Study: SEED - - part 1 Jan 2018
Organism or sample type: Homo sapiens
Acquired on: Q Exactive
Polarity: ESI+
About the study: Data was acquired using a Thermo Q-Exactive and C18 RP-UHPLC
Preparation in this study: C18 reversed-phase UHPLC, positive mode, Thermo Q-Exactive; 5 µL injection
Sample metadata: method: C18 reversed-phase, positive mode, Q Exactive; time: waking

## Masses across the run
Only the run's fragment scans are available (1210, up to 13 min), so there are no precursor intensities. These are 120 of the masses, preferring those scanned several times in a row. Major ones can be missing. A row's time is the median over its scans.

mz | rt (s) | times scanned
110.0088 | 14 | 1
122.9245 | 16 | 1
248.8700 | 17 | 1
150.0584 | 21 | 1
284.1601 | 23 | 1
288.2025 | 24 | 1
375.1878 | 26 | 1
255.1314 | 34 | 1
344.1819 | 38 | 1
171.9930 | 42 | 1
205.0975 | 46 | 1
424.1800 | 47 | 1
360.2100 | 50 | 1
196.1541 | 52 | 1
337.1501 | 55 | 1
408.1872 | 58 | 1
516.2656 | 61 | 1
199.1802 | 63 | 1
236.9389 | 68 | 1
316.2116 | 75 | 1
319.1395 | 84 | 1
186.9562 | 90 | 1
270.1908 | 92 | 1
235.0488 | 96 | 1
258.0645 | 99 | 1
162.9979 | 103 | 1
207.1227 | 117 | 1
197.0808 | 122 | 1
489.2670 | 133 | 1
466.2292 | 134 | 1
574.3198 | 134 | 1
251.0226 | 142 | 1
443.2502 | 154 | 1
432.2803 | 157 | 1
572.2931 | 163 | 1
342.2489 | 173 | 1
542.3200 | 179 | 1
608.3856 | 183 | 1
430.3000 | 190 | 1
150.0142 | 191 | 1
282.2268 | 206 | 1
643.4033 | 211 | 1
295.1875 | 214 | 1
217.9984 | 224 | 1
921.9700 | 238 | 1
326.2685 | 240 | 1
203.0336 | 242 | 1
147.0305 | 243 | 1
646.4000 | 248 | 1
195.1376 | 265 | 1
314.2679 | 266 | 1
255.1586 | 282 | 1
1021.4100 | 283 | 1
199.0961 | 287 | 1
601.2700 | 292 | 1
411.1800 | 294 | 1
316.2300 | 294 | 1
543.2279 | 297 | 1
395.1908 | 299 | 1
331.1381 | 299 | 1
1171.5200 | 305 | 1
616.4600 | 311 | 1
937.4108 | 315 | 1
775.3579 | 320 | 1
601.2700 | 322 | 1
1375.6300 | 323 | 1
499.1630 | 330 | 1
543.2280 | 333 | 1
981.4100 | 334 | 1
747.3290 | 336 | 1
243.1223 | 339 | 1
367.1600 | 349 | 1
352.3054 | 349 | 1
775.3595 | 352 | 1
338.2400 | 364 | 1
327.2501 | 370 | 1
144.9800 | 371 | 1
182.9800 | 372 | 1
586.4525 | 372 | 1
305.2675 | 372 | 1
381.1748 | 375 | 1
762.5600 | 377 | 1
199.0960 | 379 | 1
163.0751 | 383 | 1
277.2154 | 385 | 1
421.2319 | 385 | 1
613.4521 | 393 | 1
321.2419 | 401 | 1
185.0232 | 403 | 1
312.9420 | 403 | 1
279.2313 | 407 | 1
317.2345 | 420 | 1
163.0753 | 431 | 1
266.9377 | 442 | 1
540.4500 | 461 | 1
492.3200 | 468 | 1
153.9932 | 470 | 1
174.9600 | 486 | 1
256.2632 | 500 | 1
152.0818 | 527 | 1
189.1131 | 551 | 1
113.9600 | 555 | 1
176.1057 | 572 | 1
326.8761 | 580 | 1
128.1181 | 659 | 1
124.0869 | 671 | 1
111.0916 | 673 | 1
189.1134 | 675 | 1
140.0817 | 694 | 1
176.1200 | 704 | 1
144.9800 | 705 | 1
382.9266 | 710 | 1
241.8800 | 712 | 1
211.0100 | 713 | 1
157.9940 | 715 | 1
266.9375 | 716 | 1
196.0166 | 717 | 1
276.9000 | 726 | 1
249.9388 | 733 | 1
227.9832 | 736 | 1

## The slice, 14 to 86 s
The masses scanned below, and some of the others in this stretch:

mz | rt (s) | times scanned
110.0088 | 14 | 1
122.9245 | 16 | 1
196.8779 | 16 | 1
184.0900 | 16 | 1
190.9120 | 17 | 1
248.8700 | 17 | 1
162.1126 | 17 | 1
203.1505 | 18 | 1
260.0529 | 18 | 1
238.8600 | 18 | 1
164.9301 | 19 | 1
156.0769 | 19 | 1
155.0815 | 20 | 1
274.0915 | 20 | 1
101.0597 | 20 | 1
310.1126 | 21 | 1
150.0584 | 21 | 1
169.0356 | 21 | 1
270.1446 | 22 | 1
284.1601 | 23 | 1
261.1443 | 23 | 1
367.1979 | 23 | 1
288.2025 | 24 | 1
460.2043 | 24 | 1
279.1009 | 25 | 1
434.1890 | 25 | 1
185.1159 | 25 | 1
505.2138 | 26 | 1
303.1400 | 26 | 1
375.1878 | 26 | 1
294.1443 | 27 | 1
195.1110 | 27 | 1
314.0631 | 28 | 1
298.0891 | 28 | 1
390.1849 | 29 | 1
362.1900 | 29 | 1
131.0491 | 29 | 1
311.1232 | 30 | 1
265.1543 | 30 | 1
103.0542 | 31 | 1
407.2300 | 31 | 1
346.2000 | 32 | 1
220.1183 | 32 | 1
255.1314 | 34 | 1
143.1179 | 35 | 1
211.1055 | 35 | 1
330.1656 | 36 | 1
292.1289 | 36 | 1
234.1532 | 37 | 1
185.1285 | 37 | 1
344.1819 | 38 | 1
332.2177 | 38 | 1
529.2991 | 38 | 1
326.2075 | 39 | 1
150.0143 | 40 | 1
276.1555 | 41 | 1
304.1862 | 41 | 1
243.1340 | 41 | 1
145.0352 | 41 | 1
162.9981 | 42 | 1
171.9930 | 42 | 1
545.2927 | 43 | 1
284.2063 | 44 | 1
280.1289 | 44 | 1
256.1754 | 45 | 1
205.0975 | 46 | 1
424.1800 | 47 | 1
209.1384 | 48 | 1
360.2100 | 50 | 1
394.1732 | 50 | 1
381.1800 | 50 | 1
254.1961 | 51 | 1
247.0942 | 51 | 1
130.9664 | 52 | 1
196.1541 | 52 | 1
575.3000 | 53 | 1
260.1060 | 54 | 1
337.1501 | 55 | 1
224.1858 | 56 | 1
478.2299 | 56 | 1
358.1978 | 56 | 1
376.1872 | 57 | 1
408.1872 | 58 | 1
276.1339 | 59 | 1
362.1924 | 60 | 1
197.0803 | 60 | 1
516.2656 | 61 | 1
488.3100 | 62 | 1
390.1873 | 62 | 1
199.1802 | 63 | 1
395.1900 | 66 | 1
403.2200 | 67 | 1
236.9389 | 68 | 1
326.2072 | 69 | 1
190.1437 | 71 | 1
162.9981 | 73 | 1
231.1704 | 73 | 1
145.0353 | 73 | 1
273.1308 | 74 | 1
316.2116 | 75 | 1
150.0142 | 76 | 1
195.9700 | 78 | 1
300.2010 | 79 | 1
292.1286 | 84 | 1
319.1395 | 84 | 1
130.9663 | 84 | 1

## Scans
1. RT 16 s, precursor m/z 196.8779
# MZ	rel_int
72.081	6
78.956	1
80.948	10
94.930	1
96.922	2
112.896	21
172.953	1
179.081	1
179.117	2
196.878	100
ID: Reads as inorganic or metal-containing ion. (p = 0.65)

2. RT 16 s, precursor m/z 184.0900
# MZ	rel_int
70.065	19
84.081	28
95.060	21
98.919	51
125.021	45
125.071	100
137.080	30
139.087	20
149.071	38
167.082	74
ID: Small ions: 95.060 C5H7N2+, 84.081 C5H10N+, 70.065 C4H8N+. Possible markers: 84.081 (lysine or pipecolate immonium), 70.065 (proline immonium).

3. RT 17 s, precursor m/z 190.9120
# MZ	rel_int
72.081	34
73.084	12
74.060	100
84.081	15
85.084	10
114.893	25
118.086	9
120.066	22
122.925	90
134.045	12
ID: No confident match or formula.

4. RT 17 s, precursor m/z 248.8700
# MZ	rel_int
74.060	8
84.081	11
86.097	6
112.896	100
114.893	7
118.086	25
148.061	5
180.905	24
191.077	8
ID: Reads as inorganic or metal-containing ion. (p = 0.80)

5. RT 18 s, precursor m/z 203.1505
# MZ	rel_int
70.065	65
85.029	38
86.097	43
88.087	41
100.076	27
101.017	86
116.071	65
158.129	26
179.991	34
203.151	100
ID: C8H19N4O2+; most likely C8H18N4O2 as [M+H]+. No structure assigned. (p = 0.93). Likely class: Carboxylic acids and derivatives.
Possible structures for C8H18N4O2 [M+H]+ (probability):
- Symmetric dimethylarginine, CN=C(NC)NCCCC(N)C(=O)O 0.28
- something else 0.72
Assigned peaks:
- m/z 70.065 C4H8N+ (C4H11N3O2 lost)
- m/z 85.029 C4H5O2+ (C4H14N4 lost)
- m/z 86.097 C5H12N+ (C3H7N3O2 lost)
- m/z 88.087 C3H10N3+ (C5H9NO2 lost)
- m/z 100.076 C5H10NO+ (C3H9N3O lost)
- m/z 116.071 C5H10NO2+ (C3H9N3 lost)
- m/z 158.129 C7H16N3O+ (CH3NO lost)
- m/z 203.151 C8H19N4O2+ precursor

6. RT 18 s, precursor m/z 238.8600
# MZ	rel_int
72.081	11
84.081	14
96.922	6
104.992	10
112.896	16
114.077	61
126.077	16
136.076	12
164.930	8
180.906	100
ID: No annotation.

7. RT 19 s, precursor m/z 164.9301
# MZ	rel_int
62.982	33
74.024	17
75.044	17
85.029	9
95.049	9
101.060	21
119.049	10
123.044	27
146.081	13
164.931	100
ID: No annotation.

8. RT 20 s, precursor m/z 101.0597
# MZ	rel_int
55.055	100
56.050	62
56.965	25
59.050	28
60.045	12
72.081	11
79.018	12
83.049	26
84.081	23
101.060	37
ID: Precursor loses H2O to 83.049, C2H2O to 59.050, CH2O2 to 55.055. Small ions: 83.049 C5H7O+, 60.045 C2H6NO+, 59.050 C3H7O+, 56.050 C3H6N+, 55.055 C4H7+.

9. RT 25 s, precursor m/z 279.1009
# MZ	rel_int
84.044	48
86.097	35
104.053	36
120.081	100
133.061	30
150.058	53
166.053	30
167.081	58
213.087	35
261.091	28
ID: Tentatively Glu-Met, CSCCC(NC(=O)C(N)CCC(=O)O)C(=O)O or a related isomer (C10H18N2O5S, [M+H]+). (p = 0.54). Likely class: Carboxylic acids and derivatives.
Assigned peaks:
- m/z 84.044 C4H6NO+ (C6H13NO4S lost)
- m/z 86.097 C5H12N+ (C5H7NO5S lost)
- m/z 104.053 C4H10NS+ (C6H9NO5 lost)
- m/z 120.081 C8H10N+
- m/z 133.061 C4H9N2O3+ (C6H10O2S lost)
- m/z 150.058 C5H12NO2S+ (C5H7NO3 lost)
- m/z 166.053 C5H12NO3S+ (C5H7NO2 lost)
- m/z 167.081 C8H11N2O2+
- m/z 213.087 C9H13N2O4+
- m/z 261.091 C10H17N2O4S+ (H2O lost)

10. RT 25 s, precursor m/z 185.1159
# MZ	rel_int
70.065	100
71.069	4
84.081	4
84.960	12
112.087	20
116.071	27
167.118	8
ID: Small ions: 116.071 C5H10NO2+, 112.087 C5H10N3+.

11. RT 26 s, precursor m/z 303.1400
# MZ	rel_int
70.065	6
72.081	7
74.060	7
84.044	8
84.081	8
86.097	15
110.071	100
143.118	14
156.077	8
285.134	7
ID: Small ions: 156.077 C6H10N3O2+, 110.071 C5H8N3+, 86.097 C5H12N+, 84.081 C5H10N+, 84.044 C4H6NO+, 74.060 C3H8NO+, 72.081 C4H10N+, 70.065 C4H8N+. Possible markers: 110.071 (histidine immonium), 86.097 (leucine or isoleucine immonium).

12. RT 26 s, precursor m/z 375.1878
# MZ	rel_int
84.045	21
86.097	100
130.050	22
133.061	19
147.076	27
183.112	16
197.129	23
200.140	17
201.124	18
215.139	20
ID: Tentatively Leu-Asp-Gln, CC(C)CC(N)C(=O)NC(CC(=O)O)C(=O)NC(CCC(N)=O)C(=O)O or a related isomer (C15H26N4O7, [M+H]+). (p = 0.52).
Possible structures for C15H26N4O7 [M+H]+ (probability):
- Leu-Asp-Gln, CC(C)CC(N)C(=O)NC(CC(=O)O)C(=O)NC(CCC(N)=O)C(=O)O 0.16
- something else 0.84
Assigned peaks:
- m/z 84.045 C4H6NO+
- m/z 86.097 C5H12N+
- m/z 130.050 C5H8NO3+
- m/z 133.061 C4H9N2O3+
- m/z 147.076 C5H11N2O3+
- m/z 183.112 C9H15N2O2+ (C6H12N2O5 lost)
- m/z 197.129 C10H17N2O2+ (C5H10N2O5 lost)
- m/z 200.140 C9H18N3O2+ (C6H9NO5 lost)
- m/z 201.124 C9H17N2O3+ (C6H10N2O4 lost)
- m/z 215.139 C10H19N2O3+ (C5H8N2O4 lost)

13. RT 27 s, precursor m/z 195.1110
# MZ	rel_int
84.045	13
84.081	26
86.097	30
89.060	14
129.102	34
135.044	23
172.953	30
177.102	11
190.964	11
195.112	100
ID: Small ions: 129.102 C6H13N2O+, 89.060 C4H9O2+, 86.097 C5H12N+, 84.081 C5H10N+, 84.045 C4H6NO+. Possible markers: 89.060 (polyethylene glycol unit), 86.097 (leucine or isoleucine immonium), 84.081 (lysine or pipecolate immonium).

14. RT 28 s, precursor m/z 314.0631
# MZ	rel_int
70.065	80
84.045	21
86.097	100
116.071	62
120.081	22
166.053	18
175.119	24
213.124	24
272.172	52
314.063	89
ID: Small ions: 120.081 C8H10N+, 116.071 C5H10NO2+, 86.097 C5H12N+, 84.045 C4H6NO+, 70.065 C4H8N+. Possible markers: 120.081 (phenylalanine immonium), 86.097 (leucine or isoleucine immonium), 84.045 (glutamate or glutamine fragment). Tentative formulas, best first: C12H16N3O3S2+, score 0.34.

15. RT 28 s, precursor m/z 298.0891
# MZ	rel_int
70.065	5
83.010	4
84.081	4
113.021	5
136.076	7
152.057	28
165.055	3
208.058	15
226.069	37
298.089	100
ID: Tentative composition C11H17NNaO7+. Another ion of the same compound would help confirm this. (p = 0.78).
Assigned peaks:
- m/z 70.065 C4H8N+
- m/z 83.010 C2H4NaO2+
- m/z 84.081 C5H10N+
- m/z 113.021 C3H6NaO3+ (C8H11NO4 lost)
- m/z 136.076 C8H10NO+ (C3H7NaO6 lost)
- m/z 165.055 C9H9O3+
- m/z 208.058 C8H11NNaO4+ (C3H6O3 lost)
- m/z 226.069 C8H13NNaO5+ (C3H4O2 lost)
- m/z 298.089 C11H17NNaO7+ precursor

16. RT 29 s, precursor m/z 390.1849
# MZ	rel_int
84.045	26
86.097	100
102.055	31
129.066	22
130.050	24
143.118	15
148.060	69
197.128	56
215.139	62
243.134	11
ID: Tentatively Leu-Glu-Glu, CC(C)CC(N)C(=O)NC(CCC(=O)O)C(=O)NC(CCC(=O)O)C(=O)O or a related isomer (C16H27N3O8, [M+H]+). (p = 0.52). Likely class: Polypeptides.
Possible structures for C16H27N3O8 [M+H]+ (probability):
- Leu-Glu-Glu, CC(C)CC(N)C(=O)NC(CCC(=O)O)C(=O)NC(CCC(=O)O)C(=O)O 0.40
- Ile-Glu-Glu, CCC(C)C(N)C(=O)NC(CCC(=O)O)C(=O)NC(CCC(=O)O)C(=O)O 0.06
- something else 0.54
Assigned peaks:
- m/z 84.045 C4H6NO+
- m/z 86.097 C5H12N+
- m/z 102.055 C4H8NO2+
- m/z 129.066 C5H9N2O2+
- m/z 130.050 C5H8NO3+
- m/z 143.118 C7H15N2O+
- m/z 148.060 C5H10NO4+
- m/z 197.128 C10H17N2O2+ (C6H11NO6 lost)
- m/z 215.139 C10H19N2O3+ (C6H9NO5 lost)
- m/z 243.134 C11H19N2O4+ (C5H9NO4 lost)

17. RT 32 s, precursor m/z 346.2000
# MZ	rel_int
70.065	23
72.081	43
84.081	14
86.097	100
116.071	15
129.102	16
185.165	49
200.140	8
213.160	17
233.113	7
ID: Tentative composition C20H28NO4+. A better scan would help confirm this. (p = 0.76).
Assigned peaks:
- m/z 70.065 C4H8N+
- m/z 72.081 C4H10N+
- m/z 84.081 C5H10N+
- m/z 86.097 C5H12N+
- m/z 116.071 C5H10NO2+

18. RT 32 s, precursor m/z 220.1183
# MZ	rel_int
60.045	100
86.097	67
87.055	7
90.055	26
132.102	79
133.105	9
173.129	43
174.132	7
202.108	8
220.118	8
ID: [M+H]+ of C9H17NO5; best candidate, uncertain: pantothenic acid, CC(C)(CO)C(O)C(=O)NCCC(=O)O. (p = 0.59).
Possible structures for C9H17NO5 [M+H]+ (probability):
- pantothenic acid, CC(C)(CO)C(O)C(=O)NCCC(=O)O 0.59
- something else 0.41
Assigned peaks:
- m/z 60.045 C2H6NO+ (C7H12O4 lost)
- m/z 86.097 C5H12N+ (C4H6O5 lost)
- m/z 90.055 C3H8NO2+ (C6H10O3 lost)
- m/z 132.102 C6H14NO2+ (C3H4O3 lost)
- m/z 202.108 C9H16NO4+ (H2O lost)
- m/z 220.118 C9H18NO5+ precursor

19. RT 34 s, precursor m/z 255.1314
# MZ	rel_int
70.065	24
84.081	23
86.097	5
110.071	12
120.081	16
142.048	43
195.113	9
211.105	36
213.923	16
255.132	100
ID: Tentative composition C10H20N2NaO4+. (p = 0.53). Likely class: Carboxylic acids and derivatives.
Possible structures for C10H20N2O4 [M+Na]+ (probability):
- Threonylleucine, CC(C)CC(NC(=O)C(N)C(C)O)C(=O)O 0.07
- Thr-Ile, CCC(C)C(NC(=O)C(N)C(C)O)C(=O)O 0.03
- something else 0.90
Assigned peaks:
- m/z 70.065 C4H8N+ (C6H12NNaO4 lost)
- m/z 84.081 C5H10N+ (C5H10NNaO4 lost)
- m/z 86.097 C5H12N+ (C5H8NNaO4 lost)
- m/z 120.081 C8H10N+
- m/z 142.048 C4H9NNaO3+ (C6H11NO lost)
- m/z 195.113 C10H15N2O2+
- m/z 211.105 C8H16N2NaO3+ (C2H4O lost)
- m/z 255.132 C10H20N2NaO4+ precursor

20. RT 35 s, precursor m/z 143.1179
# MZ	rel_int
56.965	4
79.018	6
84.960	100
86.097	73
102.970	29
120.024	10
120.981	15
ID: The ion is C7H15N2O+. A better scan would help confirm this. Much of the strong signal is not assigned to this ion.

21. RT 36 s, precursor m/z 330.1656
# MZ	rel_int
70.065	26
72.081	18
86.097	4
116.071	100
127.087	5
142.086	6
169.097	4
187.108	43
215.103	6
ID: Tentatively Asp-Val-Pro, CC(C)C(NC(=O)C(N)CC(=O)O)C(=O)N1CCCC1C(=O)O or a related isomer (C14H23N3O6, [M+H]+). (p = 0.67). Likely class: Carboxylic acids and derivatives.
Assigned peaks:
- m/z 70.065 C4H8N+
- m/z 72.081 C4H10N+
- m/z 86.097 C5H12N+
- m/z 116.071 C5H10NO2+
- m/z 127.087 C6H11N2O+
- m/z 142.086 C7H12NO2+ (C7H12N2O4 lost)
- m/z 169.097 C8H13N2O2+ (C6H11NO4 lost)
- m/z 187.108 C8H15N2O3+ (C6H9NO3 lost)
- m/z 215.103 C9H15N2O4+ (C5H9NO2 lost)

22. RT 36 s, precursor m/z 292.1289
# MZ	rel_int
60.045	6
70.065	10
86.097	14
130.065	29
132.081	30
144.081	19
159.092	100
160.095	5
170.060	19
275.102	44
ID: Likely Trp-Ser, NC(Cc1c[nH]c2ccccc12)C(=O)NC(CO)C(=O)O or a close isomer (C14H17N3O4, [M+H]+). (p = 0.75). Likely class: Carboxylic acids and derivatives.
Assigned peaks:
- m/z 60.045 C2H6NO+
- m/z 70.065 C4H8N+
- m/z 86.097 C5H12N+
- m/z 130.065 C9H8N+ (C5H10N2O4 lost)
- m/z 132.081 C9H10N+ (C5H8N2O4 lost)
- m/z 144.081 C10H10N+ (C4H8N2O4 lost)
- m/z 159.092 C10H11N2+ (C4H7NO4 lost)
- m/z 170.060 C11H8NO+ (C3H10N2O3 lost)
- m/z 275.102 C14H15N2O4+ (NH3 lost)

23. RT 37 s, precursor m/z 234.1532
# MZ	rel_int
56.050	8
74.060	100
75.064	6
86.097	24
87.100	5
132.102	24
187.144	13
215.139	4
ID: Tentatively Ile-Thr, CCC(C)C(N)C(=O)NC(C(=O)O)C(C)O or a related isomer (C10H20N2O4, [M+H]+). (p = 0.50) Likely class: Carboxylic acids and derivatives. The selected precursor is its M+1 isotope peak.

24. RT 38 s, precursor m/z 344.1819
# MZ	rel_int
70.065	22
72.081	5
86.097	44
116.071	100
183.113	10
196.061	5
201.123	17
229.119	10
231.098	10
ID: C15H26N3O6+; most likely C15H25N3O6 as [M+H]+. No structure assigned. (p = 0.98). Likely class: Polypeptides.
Possible structures for C15H25N3O6 [M+H]+ (probability):
- Ile-Asp-Pro, CCC(C)C(N)C(=O)NC(CC(=O)O)C(=O)N1CCCC1C(=O)O 0.18
- Leu-Asp-Pro, CC(C)CC(N)C(=O)NC(CC(=O)O)C(=O)N1CCCC1C(=O)O 0.17
- something else 0.65
Assigned peaks:
- m/z 70.065 C4H8N+
- m/z 72.081 C4H10N+
- m/z 86.097 C5H12N+
- m/z 116.071 C5H10NO2+
- m/z 183.113 C9H15N2O2+ (C6H11NO4 lost)
- m/z 196.061 C9H10NO4+ (C6H16N2O2 lost)
- m/z 201.123 C9H17N2O3+ (C6H9NO3 lost)
- m/z 229.119 C10H17N2O4+ (C5H9NO2 lost)
- m/z 231.098 C9H15N2O5+ (C6H11NO lost)

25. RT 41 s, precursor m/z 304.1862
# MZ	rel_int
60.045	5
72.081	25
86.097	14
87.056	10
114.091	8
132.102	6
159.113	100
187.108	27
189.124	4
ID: Tentatively Ser-Val-Val, CC(C)C(NC(=O)C(NC(=O)C(N)CO)C(C)C)C(=O)O or a related isomer (C13H25N3O5, [M+H]+). (p = 0.66).
Assigned peaks:
- m/z 60.045 C2H6NO+
- m/z 72.081 C4H10N+
- m/z 86.097 C5H12N+
- m/z 87.056 C3H7N2O+
- m/z 114.091 C6H12NO+ (C7H14N2O4 lost)
- m/z 132.102 C6H14NO2+ (C7H12N2O3 lost)
- m/z 159.113 C7H15N2O2+ (C6H11NO3 lost)
- m/z 187.108 C8H15N2O3+ (C5H11NO2 lost)
- m/z 189.124 C8H17N2O3+ (C5H9NO2 lost)

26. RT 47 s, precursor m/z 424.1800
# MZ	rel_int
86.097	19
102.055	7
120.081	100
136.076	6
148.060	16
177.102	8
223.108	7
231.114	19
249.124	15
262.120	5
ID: Small ions: 136.076 C8H10NO+, 120.081 C8H10N+, 102.055 C4H8NO2+, 86.097 C5H12N+. Possible markers: 120.081 (phenylalanine immonium), 86.097 (leucine or isoleucine immonium).

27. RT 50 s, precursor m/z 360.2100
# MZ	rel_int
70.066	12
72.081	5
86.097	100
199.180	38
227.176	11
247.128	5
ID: Small ions: 86.097 C5H12N+, 70.066 C4H8N+. Possible markers: 86.097 (leucine or isoleucine immonium). Tentative formulas, best first: C20H30N3OS+, score 0.24.

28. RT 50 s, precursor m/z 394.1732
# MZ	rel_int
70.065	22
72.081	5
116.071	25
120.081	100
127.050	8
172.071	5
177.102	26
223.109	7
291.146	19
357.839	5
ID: Small ions: 172.071 C6H10N3O3+, 127.050 C5H7N2O2+, 120.081 C8H10N+, 116.071 C5H10NO2+, 72.081 C4H10N+, 70.065 C4H8N+. Possible markers: 120.081 (phenylalanine immonium), 70.065 (proline immonium).

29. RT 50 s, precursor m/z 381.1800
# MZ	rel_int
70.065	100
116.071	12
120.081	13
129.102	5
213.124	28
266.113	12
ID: Tentative formulas, best first: C22H25N2O4+, score 0.57. The first would be C22H24N2O4 as [M+H]+. Under C22H25N2O4+: assigned product ions: 213.124 C10H17N2O3+, 129.102 C6H13N2O+, 120.081 C8H10N+, 116.071 C5H10NO2+, 70.065 C4H8N+.

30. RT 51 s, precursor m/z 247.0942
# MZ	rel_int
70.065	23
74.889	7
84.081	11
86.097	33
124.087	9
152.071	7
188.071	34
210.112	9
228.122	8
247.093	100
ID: Small ions: 152.071 C8H10NO2+, 124.087 C6H10N3+, 86.097 C5H12N+, 84.081 C5H10N+, 70.065 C4H8N+. Possible markers: 86.097 (leucine or isoleucine immonium), 84.081 (lysine or pipecolate immonium), 70.065 (proline immonium).

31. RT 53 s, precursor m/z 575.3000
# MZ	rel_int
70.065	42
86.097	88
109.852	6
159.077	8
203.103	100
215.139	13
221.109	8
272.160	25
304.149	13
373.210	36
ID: Small ions: 159.077 C6H11N2O3+, 86.097 C5H12N+, 70.065 C4H8N+. Possible markers: 86.097 (leucine or isoleucine immonium), 70.065 (proline immonium).

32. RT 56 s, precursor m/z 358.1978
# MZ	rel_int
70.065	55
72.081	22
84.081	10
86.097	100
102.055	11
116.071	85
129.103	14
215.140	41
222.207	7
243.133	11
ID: Tentatively Ile-Glu-Pro, CCC(C)C(N)C(=O)NC(CCC(=O)O)C(=O)N1CCCC1C(=O)O or a related isomer (C16H27N3O6, [M+H]+). (p = 0.52). Likely class: Carboxylic acids and derivatives.
Possible structures for C16H27N3O6 [M+H]+ (probability):
- Ile-Glu-Pro, CCC(C)C(N)C(=O)NC(CCC(=O)O)C(=O)N1CCCC1C(=O)O 0.26
- Leu-Glu-Pro, CC(C)CC(N)C(=O)NC(CCC(=O)O)C(=O)N1CCCC1C(=O)O 0.08
- something else 0.66
Assigned peaks:
- m/z 70.065 C4H8N+
- m/z 72.081 C4H10N+
- m/z 84.081 C5H10N+
- m/z 86.097 C5H12N+
- m/z 102.055 C4H8NO2+
- m/z 116.071 C5H10NO2+
- m/z 129.103 C6H13N2O+
- m/z 215.140 C10H19N2O3+ (C6H9NO3 lost)
- m/z 243.133 C11H19N2O4+ (C5H9NO2 lost)

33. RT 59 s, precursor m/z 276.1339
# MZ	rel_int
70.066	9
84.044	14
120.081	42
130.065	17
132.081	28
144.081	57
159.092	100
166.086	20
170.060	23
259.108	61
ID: Likely tryptophylalanine, CC(NC(=O)C(N)Cc1c[nH]c2ccccc12)C(=O)O or a close isomer (C14H17N3O3, [M+H]+). (p = 0.74). Likely class: Carboxylic acids and derivatives.
Assigned peaks:
- m/z 70.066 C4H8N+
- m/z 84.044 C4H6NO+ (C10H12N2O2 lost)
- m/z 120.081 C8H10N+ (C6H8N2O3 lost)
- m/z 130.065 C9H8N+ (C5H10N2O3 lost)
- m/z 132.081 C9H10N+ (C5H8N2O3 lost)
- m/z 144.081 C10H10N+ (C4H8N2O3 lost)
- m/z 159.092 C10H11N2+ (C4H7NO3 lost)
- m/z 166.086 C9H12NO2+ (C5H6N2O lost)
- m/z 170.060 C11H8NO+ (C3H10N2O2 lost)
- m/z 259.108 C14H15N2O3+ (NH3 lost)

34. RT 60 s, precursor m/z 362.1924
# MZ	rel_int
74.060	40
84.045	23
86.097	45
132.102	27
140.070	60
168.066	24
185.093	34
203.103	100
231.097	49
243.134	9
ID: C15H28N3O7+; most likely C15H27N3O7 as [M+H]+. No structure assigned. (p = 0.98). Likely class: Polypeptides.
Possible structures for C15H27N3O7 [M+H]+ (probability):
- Thr-Glu-Leu, CC(C)CC(NC(=O)C(CCC(=O)O)NC(=O)C(N)C(C)O)C(=O)O 0.25
- Thr-Glu-Ile, CCC(C)C(NC(=O)C(CCC(=O)O)NC(=O)C(N)C(C)O)C(=O)O 0.09
- something else 0.66
Assigned peaks:
- m/z 74.060 C3H8NO+
- m/z 84.045 C4H6NO+
- m/z 86.097 C5H12N+
- m/z 132.102 C6H14NO2+
- m/z 140.070 C7H10NO2+
- m/z 168.066 C8H10NO3+ (C7H18N2O4 lost)
- m/z 185.093 C8H13N2O3+ (C7H15NO4 lost)
- m/z 203.103 C8H15N2O4+ (C7H13NO3 lost)
- m/z 231.097 C9H15N2O5+ (C6H13NO2 lost)
- m/z 243.134 C11H19N2O4+ (C4H9NO3 lost)

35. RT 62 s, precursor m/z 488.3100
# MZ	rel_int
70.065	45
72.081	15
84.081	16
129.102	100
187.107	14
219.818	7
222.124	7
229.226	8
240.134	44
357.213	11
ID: Small ions: 129.102 C6H13N2O+, 84.081 C5H10N+, 72.081 C4H10N+, 70.065 C4H8N+. Possible markers: 84.081 (lysine or pipecolate immonium), 70.065 (proline immonium).

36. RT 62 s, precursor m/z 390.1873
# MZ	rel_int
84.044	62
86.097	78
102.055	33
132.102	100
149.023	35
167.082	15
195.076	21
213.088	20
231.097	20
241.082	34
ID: Tentatively Glu-Glu-Leu, CC(C)CC(NC(=O)C(CCC(=O)O)NC(=O)C(N)CCC(=O)O)C(=O)O or a related isomer (C16H27N3O8, [M+H]+). (p = 0.52). Likely class: Polypeptides.
Possible structures for C16H27N3O8 [M+H]+ (probability):
- Glu-Glu-Leu, CC(C)CC(NC(=O)C(CCC(=O)O)NC(=O)C(N)CCC(=O)O)C(=O)O 0.34
- Glu-Glu-Ile, CCC(C)C(NC(=O)C(CCC(=O)O)NC(=O)C(N)CCC(=O)O)C(=O)O 0.10
- something else 0.56
Assigned peaks:
- m/z 84.044 C4H6NO+
- m/z 86.097 C5H12N+
- m/z 102.055 C4H8NO2+
- m/z 132.102 C6H14NO2+
- m/z 149.023 C8H5O3+
- m/z 167.082 C8H11N2O2+
- m/z 195.076 C9H11N2O3+ (C7H17NO5 lost)
- m/z 213.088 C9H13N2O4+ (C7H15NO4 lost)
- m/z 231.097 C9H15N2O5+ (C7H13NO3 lost)
- m/z 241.082 C10H13N2O5+ (C6H15NO3 lost)

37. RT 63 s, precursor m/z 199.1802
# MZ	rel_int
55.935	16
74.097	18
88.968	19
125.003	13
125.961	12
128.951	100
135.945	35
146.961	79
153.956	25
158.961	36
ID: Tentative composition C11H23N2O+. This spectrum alone may not be enough to confirm it. Much of the strong signal is not assigned to this ion.

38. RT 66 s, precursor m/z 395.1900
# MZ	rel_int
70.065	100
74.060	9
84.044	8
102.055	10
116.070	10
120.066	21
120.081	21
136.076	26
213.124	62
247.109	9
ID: C18H27N4O6+; most likely C18H26N4O6 as [M+H]+. No structure assigned. (p = 0.80). Likely class: Polypeptides.
Possible structures (probability):
- CC(NC(=O)C1CCC(=O)N1)C(=O)N1CCCC1C(=O)N1CCCC1C(=O)O as [M+H]+ (in silico) 0.16
- CC(NC(=O)C(N)CCC(=O)O)C(=O)N1CCCC1C(=O)N1CCCC1C(=O)O as [M+H-H2O]+ (in silico) 0.03
- something else 0.81
Assigned peaks:
- m/z 70.065 C4H8N+
- m/z 74.060 C3H8NO+
- m/z 84.044 C4H6NO+
- m/z 102.055 C4H8NO2+
- m/z 116.070 C5H10NO2+
- m/z 120.066 C4H10NO3+
- m/z 120.081 C8H10N+
- m/z 136.076 C8H10NO+
- m/z 213.124 C10H17N2O3+ (C8H10N2O3 lost)

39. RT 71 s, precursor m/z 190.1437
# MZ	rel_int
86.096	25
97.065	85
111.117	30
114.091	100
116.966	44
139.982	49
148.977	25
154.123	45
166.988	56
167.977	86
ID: Tentative composition C9H20NO3+. (p = 0.78).
Assigned peaks:
- m/z 86.096 C5H12N+ (C4H8O3 lost)
- m/z 97.065 C6H9O+
- m/z 111.117 C8H15+ (CH5NO3 lost)
- m/z 114.091 C6H12NO+ (C3H8O2 lost)
- m/z 154.123 C9H16NO+ (2 H2O lost)

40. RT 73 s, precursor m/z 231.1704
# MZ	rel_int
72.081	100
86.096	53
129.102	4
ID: Tentatively ValylIsoleucine, CCC(C)C(NC(=O)C(N)C(C)C)C(=O)O or a related isomer (C11H22N2O3, [M+H]+). (p = 0.54). Likely class: Carboxylic acids and derivatives.
Assigned peaks:
- m/z 72.081 C4H10N+ (C7H13NO3 lost)
- m/z 86.096 C5H12N+ (C6H11NO3 lost)
- m/z 129.102 C6H13N2O+ (C5H10O2 lost)

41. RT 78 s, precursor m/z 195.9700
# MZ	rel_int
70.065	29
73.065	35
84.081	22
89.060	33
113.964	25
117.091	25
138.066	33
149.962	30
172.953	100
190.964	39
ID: No annotation.

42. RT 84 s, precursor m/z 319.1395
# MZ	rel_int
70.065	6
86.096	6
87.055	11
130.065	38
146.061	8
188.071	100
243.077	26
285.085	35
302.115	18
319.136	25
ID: Likely Asn-Trp, NC(=O)CC(N)C(=O)NC(Cc1c[nH]c2ccccc12)C(=O)O or a close isomer (C15H18N4O4, [M+H]+). (p = 0.71).
Assigned peaks:
- m/z 70.065 C4H8N+
- m/z 86.096 C5H12N+
- m/z 87.055 C3H7N2O+
- m/z 130.065 C9H8N+ (C6H11N3O4 lost)
- m/z 146.061 C9H8NO+ (C6H11N3O3 lost)
- m/z 188.071 C11H10NO2+ (C4H9N3O2 lost)
- m/z 243.077 C13H11N2O3+ (C2H8N2O lost)
- m/z 302.115 C15H16N3O4+ (NH3 lost)

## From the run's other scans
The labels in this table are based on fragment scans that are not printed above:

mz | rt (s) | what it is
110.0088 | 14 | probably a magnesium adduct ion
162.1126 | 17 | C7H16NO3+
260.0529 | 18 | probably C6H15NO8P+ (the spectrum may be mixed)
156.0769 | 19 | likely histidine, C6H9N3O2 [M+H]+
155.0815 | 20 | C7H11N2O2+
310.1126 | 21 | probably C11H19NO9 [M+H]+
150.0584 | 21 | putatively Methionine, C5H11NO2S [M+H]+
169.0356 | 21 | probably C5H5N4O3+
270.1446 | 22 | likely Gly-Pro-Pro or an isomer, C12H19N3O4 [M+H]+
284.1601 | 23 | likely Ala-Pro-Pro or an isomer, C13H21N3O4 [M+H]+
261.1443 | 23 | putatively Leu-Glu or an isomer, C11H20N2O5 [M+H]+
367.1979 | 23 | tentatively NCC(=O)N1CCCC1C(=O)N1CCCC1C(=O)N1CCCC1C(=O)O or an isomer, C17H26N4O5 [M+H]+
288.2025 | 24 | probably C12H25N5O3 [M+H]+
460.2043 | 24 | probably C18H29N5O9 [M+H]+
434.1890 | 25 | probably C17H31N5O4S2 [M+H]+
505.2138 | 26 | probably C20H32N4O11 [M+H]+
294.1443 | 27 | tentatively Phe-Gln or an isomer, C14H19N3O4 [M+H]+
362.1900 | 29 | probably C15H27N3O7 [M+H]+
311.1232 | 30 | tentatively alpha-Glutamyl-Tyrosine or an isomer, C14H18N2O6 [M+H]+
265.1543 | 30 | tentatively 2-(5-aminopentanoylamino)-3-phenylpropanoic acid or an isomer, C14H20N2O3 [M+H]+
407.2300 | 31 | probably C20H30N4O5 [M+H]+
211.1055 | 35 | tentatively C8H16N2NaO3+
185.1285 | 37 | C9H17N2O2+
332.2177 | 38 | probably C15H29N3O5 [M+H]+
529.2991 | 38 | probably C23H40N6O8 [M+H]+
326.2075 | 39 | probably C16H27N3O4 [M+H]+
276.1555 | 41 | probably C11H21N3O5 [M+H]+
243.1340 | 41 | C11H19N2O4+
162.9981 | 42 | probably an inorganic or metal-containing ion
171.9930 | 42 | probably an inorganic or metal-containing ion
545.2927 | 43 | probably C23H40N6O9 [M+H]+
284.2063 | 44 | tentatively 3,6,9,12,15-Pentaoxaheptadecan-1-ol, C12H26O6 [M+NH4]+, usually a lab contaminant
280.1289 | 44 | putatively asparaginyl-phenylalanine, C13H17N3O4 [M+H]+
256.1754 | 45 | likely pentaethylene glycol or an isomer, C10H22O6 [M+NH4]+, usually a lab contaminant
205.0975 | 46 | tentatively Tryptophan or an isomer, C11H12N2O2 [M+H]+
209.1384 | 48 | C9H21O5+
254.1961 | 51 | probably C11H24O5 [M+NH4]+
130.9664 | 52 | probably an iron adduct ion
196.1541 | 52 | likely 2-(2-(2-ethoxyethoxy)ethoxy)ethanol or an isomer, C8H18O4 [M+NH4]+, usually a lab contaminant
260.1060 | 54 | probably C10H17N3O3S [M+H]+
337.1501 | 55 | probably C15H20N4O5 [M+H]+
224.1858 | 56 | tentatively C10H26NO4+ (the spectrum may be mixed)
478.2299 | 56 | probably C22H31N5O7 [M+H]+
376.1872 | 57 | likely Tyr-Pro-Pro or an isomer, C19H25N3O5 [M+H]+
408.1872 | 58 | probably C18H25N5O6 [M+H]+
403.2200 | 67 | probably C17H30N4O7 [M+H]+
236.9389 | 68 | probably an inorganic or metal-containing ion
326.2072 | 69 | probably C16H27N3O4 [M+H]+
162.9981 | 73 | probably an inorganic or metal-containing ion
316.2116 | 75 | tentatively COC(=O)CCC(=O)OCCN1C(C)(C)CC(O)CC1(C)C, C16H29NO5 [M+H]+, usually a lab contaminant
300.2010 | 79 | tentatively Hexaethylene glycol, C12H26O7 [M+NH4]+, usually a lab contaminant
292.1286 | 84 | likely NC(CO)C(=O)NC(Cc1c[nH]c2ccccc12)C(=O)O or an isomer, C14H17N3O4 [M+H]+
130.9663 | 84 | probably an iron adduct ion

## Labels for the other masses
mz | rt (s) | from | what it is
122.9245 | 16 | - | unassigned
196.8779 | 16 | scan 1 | probably an inorganic or metal-containing ion
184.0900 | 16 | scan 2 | unassigned
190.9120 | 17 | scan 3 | unassigned
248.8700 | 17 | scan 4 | probably an inorganic or metal-containing ion
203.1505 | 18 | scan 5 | probably C8H18N4O2 [M+H]+
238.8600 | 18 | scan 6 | unassigned
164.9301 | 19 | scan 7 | unassigned
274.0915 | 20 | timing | probably [M+H-2H2O]+ of the molecule that gives 310.1126 (C11H19NO9)
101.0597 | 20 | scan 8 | unassigned
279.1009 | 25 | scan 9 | tentatively Glu-Met or an isomer, C10H18N2O5S [M+H]+
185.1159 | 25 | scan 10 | unassigned
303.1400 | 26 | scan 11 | unassigned
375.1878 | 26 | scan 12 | tentatively Leu-Asp-Gln or an isomer, C15H26N4O7 [M+H]+
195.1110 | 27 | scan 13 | unassigned
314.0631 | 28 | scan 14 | unassigned
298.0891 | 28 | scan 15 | tentatively C11H17NNaO7+
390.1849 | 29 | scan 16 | tentatively Leu-Glu-Glu or an isomer, C16H27N3O8 [M+H]+
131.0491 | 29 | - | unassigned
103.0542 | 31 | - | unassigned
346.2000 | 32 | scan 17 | tentatively C20H28NO4+
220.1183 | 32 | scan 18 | tentatively pantothenic acid, C9H17NO5 [M+H]+
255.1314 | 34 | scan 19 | tentatively C10H20N2NaO4+
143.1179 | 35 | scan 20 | probably C7H15N2O+ (the spectrum may be mixed)
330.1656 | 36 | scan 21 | tentatively Asp-Val-Pro or an isomer, C14H23N3O6 [M+H]+
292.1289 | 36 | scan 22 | likely Trp-Ser or an isomer, C14H17N3O4 [M+H]+
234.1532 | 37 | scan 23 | perhaps an isotope peak of C10H21N2O4+
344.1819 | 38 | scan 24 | probably C15H25N3O6 [M+H]+
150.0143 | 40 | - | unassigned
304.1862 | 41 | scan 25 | tentatively Ser-Val-Val or an isomer, C13H25N3O5 [M+H]+
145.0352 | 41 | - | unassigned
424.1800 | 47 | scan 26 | unassigned
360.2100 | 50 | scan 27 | unassigned
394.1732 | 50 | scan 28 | unassigned
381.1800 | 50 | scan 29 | unassigned
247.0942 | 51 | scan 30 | unassigned
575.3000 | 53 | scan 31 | unassigned
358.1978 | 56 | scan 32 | tentatively Ile-Glu-Pro or an isomer, C16H27N3O6 [M+H]+
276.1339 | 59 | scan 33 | likely tryptophylalanine or an isomer, C14H17N3O3 [M+H]+
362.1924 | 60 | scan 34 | probably C15H27N3O7 [M+H]+
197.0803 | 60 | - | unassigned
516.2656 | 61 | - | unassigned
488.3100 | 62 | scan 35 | unassigned
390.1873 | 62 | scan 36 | tentatively Glu-Glu-Leu or an isomer, C16H27N3O8 [M+H]+
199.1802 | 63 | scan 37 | tentatively C11H23N2O+ (the spectrum may be mixed)
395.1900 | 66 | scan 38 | probably C18H26N4O6 [M+H]+
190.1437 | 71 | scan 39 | tentatively C9H20NO3+
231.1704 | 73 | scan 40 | tentatively ValylIsoleucine or an isomer, C11H22N2O3 [M+H]+
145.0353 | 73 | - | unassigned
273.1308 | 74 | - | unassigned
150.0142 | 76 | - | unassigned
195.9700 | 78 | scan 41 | unassigned
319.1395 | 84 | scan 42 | likely Asn-Trp or an isomer, C15H18N4O4 [M+H]+

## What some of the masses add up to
- At 21 s, 2 masses probably come from one molecule, C11H19NO9: 310.1126 [M+H]+ and 274.0915 [M+H-2H2O]+.